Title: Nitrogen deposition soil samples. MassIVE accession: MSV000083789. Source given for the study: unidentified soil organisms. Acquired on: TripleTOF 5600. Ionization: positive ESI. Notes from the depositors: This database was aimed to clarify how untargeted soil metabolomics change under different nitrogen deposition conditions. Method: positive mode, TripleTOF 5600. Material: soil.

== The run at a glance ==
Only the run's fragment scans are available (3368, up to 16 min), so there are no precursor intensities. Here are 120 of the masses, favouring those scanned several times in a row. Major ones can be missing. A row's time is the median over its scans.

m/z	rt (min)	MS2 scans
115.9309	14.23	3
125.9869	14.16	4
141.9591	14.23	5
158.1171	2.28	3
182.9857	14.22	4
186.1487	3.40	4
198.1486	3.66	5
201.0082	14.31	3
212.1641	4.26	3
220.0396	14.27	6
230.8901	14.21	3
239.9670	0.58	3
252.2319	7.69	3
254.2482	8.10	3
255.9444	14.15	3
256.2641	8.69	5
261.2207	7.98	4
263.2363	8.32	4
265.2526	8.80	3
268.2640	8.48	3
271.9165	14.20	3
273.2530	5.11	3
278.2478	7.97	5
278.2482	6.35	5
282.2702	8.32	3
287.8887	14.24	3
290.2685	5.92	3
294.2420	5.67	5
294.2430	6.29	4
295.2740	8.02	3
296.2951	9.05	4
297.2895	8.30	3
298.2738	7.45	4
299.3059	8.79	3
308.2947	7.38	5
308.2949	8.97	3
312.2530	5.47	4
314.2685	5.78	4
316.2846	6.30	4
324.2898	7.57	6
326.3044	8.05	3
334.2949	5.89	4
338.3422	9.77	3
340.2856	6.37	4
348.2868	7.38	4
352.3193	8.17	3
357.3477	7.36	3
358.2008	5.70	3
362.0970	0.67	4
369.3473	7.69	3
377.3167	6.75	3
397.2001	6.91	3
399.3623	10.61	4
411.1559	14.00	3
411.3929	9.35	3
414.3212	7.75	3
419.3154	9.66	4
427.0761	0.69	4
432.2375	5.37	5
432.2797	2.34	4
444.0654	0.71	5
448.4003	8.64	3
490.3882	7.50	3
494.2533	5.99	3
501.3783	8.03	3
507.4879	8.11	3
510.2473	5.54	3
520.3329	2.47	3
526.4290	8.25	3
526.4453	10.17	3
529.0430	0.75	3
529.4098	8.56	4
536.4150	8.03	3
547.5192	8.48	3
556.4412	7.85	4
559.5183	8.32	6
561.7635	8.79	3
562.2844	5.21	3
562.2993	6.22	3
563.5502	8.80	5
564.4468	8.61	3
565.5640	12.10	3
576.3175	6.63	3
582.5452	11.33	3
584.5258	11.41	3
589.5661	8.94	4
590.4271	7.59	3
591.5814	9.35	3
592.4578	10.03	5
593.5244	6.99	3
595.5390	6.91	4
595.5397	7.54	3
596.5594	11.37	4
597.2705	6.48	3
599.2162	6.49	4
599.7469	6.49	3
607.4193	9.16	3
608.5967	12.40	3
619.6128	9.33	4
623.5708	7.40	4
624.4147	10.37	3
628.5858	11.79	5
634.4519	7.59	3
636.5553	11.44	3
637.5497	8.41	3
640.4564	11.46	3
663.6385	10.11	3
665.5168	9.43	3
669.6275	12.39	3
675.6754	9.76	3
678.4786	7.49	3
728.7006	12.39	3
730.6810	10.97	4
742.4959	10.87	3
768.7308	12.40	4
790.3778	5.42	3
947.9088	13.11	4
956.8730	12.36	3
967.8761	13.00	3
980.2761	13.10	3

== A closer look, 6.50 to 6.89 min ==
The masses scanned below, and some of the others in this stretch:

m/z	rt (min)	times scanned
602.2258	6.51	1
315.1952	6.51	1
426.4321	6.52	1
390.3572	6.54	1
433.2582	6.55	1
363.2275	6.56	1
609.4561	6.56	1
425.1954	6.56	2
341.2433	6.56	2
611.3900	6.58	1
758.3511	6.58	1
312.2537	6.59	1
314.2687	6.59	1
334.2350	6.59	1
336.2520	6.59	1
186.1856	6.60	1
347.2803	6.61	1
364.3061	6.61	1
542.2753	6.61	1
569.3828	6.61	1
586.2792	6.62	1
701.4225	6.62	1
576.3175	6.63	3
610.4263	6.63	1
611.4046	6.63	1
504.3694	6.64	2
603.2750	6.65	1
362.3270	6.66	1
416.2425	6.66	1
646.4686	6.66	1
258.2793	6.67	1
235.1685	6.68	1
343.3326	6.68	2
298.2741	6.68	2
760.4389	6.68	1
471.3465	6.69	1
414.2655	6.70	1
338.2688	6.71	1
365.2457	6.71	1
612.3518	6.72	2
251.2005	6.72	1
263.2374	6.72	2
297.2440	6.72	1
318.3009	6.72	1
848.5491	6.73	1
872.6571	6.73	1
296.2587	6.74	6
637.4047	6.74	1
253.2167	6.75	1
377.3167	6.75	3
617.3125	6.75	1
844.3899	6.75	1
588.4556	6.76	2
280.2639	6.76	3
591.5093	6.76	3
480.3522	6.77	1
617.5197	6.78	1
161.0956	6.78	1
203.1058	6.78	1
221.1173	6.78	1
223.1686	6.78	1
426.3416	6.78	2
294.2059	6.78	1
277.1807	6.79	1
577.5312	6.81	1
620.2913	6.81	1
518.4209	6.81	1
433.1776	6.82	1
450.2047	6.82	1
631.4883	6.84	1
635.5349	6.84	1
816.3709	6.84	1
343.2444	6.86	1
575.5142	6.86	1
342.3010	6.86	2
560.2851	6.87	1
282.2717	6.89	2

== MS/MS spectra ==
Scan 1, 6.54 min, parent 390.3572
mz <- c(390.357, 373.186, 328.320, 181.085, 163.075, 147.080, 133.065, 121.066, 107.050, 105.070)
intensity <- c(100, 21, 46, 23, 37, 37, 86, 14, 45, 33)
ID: Tentative composition C22H48NO4+.

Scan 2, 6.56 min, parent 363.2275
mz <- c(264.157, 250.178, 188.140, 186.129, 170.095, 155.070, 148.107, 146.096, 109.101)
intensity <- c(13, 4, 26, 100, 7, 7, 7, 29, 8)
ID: Low-mass fragments fit 148.107 C5H14N3O2+, 146.096 C10H12N+, 109.101 C8H13+. No confident formula. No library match.

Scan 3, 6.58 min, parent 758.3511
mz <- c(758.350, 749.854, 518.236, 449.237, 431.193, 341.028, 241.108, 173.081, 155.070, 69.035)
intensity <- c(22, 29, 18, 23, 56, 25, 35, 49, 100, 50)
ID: Low-mass fragments fit 69.035 C4H5O+. Candidate ion formulas, none certain: C43H52NO11+ 0.14. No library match.

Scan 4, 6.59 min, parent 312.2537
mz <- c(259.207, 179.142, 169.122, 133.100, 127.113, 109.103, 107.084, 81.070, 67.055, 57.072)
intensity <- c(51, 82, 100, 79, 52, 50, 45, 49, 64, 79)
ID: Ion formula C18H34NO3+; adduct and structure open. This scan alone may not settle the call. (p = 0.98).
Annotated peaks: 67.055: C5H7+; 81.070: C6H9+; 127.113: C8H15O+; 133.100: C10H13+; 169.122: C10H17O2+; 179.142: C12H19O+; 259.207: C18H27O+

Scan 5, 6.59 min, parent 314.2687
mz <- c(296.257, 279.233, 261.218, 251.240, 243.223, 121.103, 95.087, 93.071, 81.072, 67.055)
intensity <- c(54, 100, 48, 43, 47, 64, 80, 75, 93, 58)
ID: Ion formula C18H36NO3+; adduct and structure open. Some main peaks are unassigned, so the spectrum may be mixed.

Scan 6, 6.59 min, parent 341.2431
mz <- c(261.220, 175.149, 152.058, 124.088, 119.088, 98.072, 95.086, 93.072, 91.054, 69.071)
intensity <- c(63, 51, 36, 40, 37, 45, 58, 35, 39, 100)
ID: Tentative composition C18H33N2O4+. This scan alone may not settle the call. (p = 0.81).
Annotated peaks: 69.071: C5H9+; 91.054: C7H7+; 95.086: C7H11+; 175.149: C13H19+

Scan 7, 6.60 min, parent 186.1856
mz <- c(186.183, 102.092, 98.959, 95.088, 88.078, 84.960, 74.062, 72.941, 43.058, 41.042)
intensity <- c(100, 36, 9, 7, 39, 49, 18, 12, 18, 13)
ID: Low-mass fragments fit 102.092 C5H12NO+. No confident formula. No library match.

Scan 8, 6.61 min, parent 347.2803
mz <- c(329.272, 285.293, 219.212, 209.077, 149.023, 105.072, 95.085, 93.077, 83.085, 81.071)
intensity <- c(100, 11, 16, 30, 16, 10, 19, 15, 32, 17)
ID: Mass differences fit H2O to 329.272. Low-mass fragments fit 95.085 C7H11+, 83.085 C6H11+, 81.071 C6H9+. Candidate ion formulas, none certain: C20H35N4O+ 0.22. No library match.

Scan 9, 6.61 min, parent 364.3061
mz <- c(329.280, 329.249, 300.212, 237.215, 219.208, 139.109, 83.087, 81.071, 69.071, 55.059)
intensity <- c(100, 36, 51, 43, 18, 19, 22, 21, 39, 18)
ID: Tentative composition C19H42NO5+. This scan alone may not settle the call. Some main peaks are unassigned, so the spectrum may be mixed.

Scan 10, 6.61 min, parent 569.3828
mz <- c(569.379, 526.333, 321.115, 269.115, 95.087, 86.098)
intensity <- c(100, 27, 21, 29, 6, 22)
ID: Low-mass fragments fit 95.087 C7H11+, 86.098 C5H12N+. No confident formula. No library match.

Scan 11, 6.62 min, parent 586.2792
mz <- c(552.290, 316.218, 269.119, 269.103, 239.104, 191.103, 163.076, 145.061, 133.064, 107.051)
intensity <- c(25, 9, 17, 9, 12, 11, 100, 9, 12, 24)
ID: Ion C35H40NO7+, likely [M+NH4]+ of C35H36O7; structure open. (p = 0.79).
Candidates for C35H36O7 [M+NH4]+, with the chance of each: OC(COc1ccc(Cc2ccc(OCC3CO3)cc2)cc1)COc1ccc(Cc2ccc(OCC3CO3)cc2)cc1, p=46%; CC1(Oc2ccc(Cc3ccc(OCC(O)COc4ccc(Cc5ccc(OCC6CO6)cc5)cc4)cc3)cc2)CO1, p=3%; none of these, p=51%
Annotated peaks: 163.076: C10H11O2+; 269.103: C13H17O6+; 269.119: C17H17O3+

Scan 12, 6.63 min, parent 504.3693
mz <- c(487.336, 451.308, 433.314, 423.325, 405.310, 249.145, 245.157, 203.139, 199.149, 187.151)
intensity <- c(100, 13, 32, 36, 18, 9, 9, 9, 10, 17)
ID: Ion C30H50NO5+, likely [M+NH4]+ of C30H46O5; structure open.

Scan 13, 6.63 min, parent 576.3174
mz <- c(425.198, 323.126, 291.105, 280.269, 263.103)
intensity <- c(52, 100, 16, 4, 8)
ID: Tentative composition C31H46NO9+. Some main peaks are unassigned, so the spectrum may be mixed.

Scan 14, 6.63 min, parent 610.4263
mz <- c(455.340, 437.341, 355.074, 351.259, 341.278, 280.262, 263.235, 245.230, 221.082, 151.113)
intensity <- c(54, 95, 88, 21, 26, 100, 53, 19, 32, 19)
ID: Low-mass fragments fit 151.113 C10H15O+. No confident formula. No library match.

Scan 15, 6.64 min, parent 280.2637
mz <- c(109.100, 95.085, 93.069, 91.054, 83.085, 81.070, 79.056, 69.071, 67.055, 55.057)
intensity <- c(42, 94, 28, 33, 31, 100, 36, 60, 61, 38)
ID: Ion formula C18H34NO+; adduct and structure open. (p = 1.00). Class: Fatty Acyls.
Annotated peaks: 67.055: C5H7+; 69.071: C5H9+; 81.070: C6H9+; 83.085: C6H11+; 91.054: C7H7+; 93.069: C7H9+; 95.085: C7H11+; 109.100: C8H13+

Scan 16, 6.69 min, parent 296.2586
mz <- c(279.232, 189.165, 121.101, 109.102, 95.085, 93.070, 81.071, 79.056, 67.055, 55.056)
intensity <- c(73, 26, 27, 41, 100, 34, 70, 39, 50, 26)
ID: Ion formula C18H34NO2+; adduct and structure open. (p = 0.98).
Annotated peaks: 67.055: C5H7+; 79.056: C6H7+; 81.071: C6H9+; 93.070: C7H9+; 95.085: C7H11+; 109.102: C8H13+; 121.101: C9H13+; 279.232: C18H31O2+

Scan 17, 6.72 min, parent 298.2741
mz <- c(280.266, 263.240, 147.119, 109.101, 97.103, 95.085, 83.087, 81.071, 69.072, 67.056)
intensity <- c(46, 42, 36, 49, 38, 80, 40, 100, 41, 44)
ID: Ion formula C18H36NO2+; adduct and structure open. This scan alone may not settle the call. Some main peaks are unassigned, so the spectrum may be mixed.

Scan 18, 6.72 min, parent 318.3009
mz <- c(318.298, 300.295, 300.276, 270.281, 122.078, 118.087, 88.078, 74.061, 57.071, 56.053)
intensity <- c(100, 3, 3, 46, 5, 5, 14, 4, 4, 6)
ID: [M+H]+ of C18H39NO3; a weak lead is N,N-bis(2-hydroxyethyl)tetradecan-1-amine oxide, CCCCCCCCCCCCCC[N+]([O-])(CCO)CCO or something close to it. (p = 0.64). Class: Organonitrogen compounds. This scan alone may not settle the call.
Annotated peaks: 57.071: C4H9+; 74.061: C3H8NO+; 118.087: C5H12NO2+; 270.281: C17H36NO+; 318.298: C18H40NO3+ (precursor)

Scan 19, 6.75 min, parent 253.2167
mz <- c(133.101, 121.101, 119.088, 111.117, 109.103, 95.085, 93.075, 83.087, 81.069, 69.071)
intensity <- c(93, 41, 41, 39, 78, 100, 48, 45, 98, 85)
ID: Ion formula C16H29O2+; adduct and structure open. Some main peaks are unassigned, so the spectrum may be mixed.

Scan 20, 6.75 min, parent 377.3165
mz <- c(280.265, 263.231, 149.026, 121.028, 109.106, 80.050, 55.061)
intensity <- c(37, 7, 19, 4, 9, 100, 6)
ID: Ion formula C23H41N2O2+; adduct and structure open. This scan alone may not settle the call. (p = 0.95).
Annotated peaks: 80.050: C5H6N+; 121.028: C7H5O2+; 280.265: C18H34NO+

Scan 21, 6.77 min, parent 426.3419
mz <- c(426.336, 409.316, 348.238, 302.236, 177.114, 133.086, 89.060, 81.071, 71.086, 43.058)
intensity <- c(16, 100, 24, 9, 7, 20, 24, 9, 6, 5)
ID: Ion C21H48NO7+, likely [M+NH4]+ of C21H44O7; structure open. (p = 0.76). Class: Organooxygen compounds.
Candidates for C21H44O7 [M+NH4]+, with the chance of each: CCCCCCCCCOCCOCCOCCOCCOCCOCCO, p=52%; none of these, p=48%
Annotated peaks: 71.086: C5H11+; 81.071: C6H9+; 89.060: C4H9O2+; 133.086: C6H13O3+; 409.316: C21H45O7+

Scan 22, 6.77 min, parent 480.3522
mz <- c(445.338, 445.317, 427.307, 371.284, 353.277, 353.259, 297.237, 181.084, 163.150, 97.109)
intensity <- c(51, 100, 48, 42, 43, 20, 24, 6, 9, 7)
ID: Mass differences fit H2O + NH3 to 445.317. Low-mass fragments fit 163.150 C12H19+. No confident formula. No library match.

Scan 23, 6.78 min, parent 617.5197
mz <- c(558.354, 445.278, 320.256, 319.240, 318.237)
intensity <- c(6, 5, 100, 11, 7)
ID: Tentative composition C36H70N2NaO4+. (p = 0.68).
Annotated peaks: 320.256: C18H35NNaO2+

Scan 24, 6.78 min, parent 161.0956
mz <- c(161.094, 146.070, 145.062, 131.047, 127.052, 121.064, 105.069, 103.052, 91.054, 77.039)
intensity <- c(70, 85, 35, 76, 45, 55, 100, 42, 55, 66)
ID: Low-mass fragments fit 77.039 C6H5+. No confident formula. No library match.

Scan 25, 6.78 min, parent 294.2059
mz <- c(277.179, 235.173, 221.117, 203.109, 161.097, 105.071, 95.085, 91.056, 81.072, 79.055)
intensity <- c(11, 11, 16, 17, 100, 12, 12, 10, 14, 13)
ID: Ion formula C17H28NO3+; adduct and structure open. (p = 0.99).
Annotated peaks: 79.055: C6H7+; 95.085: C7H11+; 105.071: C8H9+; 161.097: C11H13O+; 221.117: C13H17O3+; 277.179: C17H25O3+

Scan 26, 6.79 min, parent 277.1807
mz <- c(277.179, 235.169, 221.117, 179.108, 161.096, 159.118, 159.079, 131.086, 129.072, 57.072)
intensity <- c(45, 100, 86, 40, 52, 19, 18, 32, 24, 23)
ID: Ion C17H25O3+, likely [M+H]+ of C17H24O3; structure open. (p = 0.95).
Annotated peaks: 131.086: C10H11+; 159.118: C12H15+; 161.096: C11H13O+; 179.108: C11H15O2+; 221.117: C13H17O3+; 235.169: C15H23O2+; 277.179: C17H25O3+ (precursor)

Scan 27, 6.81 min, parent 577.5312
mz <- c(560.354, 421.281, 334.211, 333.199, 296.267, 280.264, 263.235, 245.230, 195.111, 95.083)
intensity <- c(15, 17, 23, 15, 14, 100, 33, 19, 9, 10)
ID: Ion formula C36H69N2O3+; adduct and structure open. This ion alone may not settle the call. (p = 0.94).
Annotated peaks: 263.235: C13H31N2O3+; 280.264: C18H34NO+

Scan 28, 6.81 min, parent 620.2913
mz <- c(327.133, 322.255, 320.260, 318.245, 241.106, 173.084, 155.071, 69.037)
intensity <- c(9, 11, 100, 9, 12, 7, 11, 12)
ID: Candidate ion formulas, none certain: C28H46NO14+ 0.24. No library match.

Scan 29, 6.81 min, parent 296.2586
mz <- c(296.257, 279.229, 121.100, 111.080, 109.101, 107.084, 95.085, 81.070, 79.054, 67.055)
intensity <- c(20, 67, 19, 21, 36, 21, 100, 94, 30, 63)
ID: Ion formula C18H34NO2+; adduct and structure open. (p = 1.00).
Annotated peaks: 67.055: C5H7+; 79.054: C6H7+; 81.070: C6H9+; 95.085: C7H11+; 109.101: C8H13+; 111.080: C7H11O+; 121.100: C9H13+; 296.257: C18H34NO2+ (precursor)

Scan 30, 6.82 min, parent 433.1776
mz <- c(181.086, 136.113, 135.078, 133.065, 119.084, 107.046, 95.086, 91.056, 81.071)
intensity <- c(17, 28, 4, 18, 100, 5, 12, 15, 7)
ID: Low-mass fragments fit 136.113 C9H14N+, 95.086 C7H11+. No confident formula. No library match.

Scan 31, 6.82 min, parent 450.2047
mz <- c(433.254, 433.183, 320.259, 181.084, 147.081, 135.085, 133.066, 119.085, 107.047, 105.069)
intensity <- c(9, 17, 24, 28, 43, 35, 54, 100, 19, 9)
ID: Candidate ion formulas, none certain: C22H32N3O5S+ 0.11. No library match.

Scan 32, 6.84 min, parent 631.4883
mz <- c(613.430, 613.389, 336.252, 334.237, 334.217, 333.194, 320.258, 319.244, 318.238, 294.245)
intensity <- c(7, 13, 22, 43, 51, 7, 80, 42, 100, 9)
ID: Candidate ion formulas, none certain: C34H67N2O8+ 0.19. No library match.

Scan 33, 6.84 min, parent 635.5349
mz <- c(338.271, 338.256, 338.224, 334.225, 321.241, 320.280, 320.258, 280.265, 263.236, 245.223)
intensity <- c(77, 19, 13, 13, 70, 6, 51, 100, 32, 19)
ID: Candidate ion formulas, none certain: C38H71N2O5+ 0.25. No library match.

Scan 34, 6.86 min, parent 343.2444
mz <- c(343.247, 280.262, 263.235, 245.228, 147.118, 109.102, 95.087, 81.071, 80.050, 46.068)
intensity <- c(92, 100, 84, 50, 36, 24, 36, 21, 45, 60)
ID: Low-mass fragments fit 147.118 C11H15+, 109.102 C8H13+, 81.071 C6H9+, 80.050 C5H6N+. No confident formula. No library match.

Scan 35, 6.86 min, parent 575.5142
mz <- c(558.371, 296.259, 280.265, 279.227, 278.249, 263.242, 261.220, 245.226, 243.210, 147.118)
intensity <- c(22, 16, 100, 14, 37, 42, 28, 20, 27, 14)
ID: Tentative composition C36H67N2O3+. (p = 0.61).
Annotated peaks: 147.118: C11H15+; 243.210: C18H27+; 245.226: C18H29+; 278.249: C18H32NO+; 280.265: C18H34NO+; 296.259: C18H34NO2+

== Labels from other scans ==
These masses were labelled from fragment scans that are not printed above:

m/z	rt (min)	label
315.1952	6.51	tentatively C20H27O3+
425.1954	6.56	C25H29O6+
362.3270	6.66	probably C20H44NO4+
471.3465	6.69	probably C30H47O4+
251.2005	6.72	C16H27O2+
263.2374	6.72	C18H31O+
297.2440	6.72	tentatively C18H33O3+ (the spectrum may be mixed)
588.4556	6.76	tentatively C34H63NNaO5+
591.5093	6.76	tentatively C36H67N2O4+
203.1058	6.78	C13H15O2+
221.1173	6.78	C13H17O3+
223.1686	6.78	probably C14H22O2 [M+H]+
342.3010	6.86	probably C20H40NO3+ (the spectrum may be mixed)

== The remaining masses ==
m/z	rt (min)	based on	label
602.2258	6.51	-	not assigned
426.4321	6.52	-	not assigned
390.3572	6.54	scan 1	tentatively C22H48NO4+
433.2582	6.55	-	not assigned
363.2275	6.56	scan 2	not assigned
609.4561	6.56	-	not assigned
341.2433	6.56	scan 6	tentatively C18H33N2O4+
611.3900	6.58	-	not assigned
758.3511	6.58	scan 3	not assigned
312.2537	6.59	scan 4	probably C18H34NO3+
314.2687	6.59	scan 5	probably C18H36NO3+ (the spectrum may be mixed)
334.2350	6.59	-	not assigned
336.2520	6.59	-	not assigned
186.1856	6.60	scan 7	not assigned
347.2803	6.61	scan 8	not assigned
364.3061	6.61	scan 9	tentatively C19H42NO5+ (the spectrum may be mixed)
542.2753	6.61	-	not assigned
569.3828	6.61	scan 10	not assigned
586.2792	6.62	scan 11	probably C35H36O7 [M+NH4]+
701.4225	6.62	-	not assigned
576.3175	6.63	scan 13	tentatively C31H46NO9+ (the spectrum may be mixed)
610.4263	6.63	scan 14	not assigned
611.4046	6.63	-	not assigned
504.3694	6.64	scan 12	probably C30H46O5 [M+NH4]+
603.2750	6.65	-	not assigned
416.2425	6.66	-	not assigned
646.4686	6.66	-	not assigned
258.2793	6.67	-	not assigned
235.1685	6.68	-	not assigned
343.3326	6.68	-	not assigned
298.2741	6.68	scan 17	probably C18H36NO2+ (the spectrum may be mixed)
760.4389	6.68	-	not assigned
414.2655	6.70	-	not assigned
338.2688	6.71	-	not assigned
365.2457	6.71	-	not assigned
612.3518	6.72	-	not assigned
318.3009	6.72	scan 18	tentatively N,N-bis(2-hydroxyethyl)tetradecan-1-amine oxide or an isomer, C18H39NO3 [M+H]+, usually a lab contaminant
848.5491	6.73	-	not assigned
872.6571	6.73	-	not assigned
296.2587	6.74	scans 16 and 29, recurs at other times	C18H34NO2+ (perhaps background, or a peak's tail)
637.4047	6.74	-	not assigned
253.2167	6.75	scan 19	probably C16H29O2+ (the spectrum may be mixed)
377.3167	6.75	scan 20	probably C23H41N2O2+
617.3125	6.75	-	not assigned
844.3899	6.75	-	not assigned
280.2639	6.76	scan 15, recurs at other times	C18H34NO+ (perhaps background, or a peak's tail)
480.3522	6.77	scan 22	not assigned
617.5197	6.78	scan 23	tentatively C36H70N2NaO4+
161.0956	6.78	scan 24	not assigned
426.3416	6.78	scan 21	probably C21H44O7 [M+NH4]+
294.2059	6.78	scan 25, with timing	probably [M+NH4]+ of the molecule that gives 277.1807 (C17H24O3)
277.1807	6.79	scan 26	probably C17H24O3 [M+H]+
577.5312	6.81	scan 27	probably C36H69N2O3+
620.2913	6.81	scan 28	not assigned
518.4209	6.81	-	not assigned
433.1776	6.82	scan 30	not assigned
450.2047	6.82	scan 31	not assigned
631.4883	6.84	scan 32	not assigned
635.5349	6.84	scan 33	not assigned
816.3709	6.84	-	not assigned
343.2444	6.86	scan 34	not assigned
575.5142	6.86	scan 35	tentatively C36H67N2O3+
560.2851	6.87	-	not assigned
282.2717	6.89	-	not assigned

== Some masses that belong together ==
- At 6.79 min, 2 masses probably come from one molecule, C17H24O3: 277.1807 [M+H]+ and 294.2059 [M+NH4]+.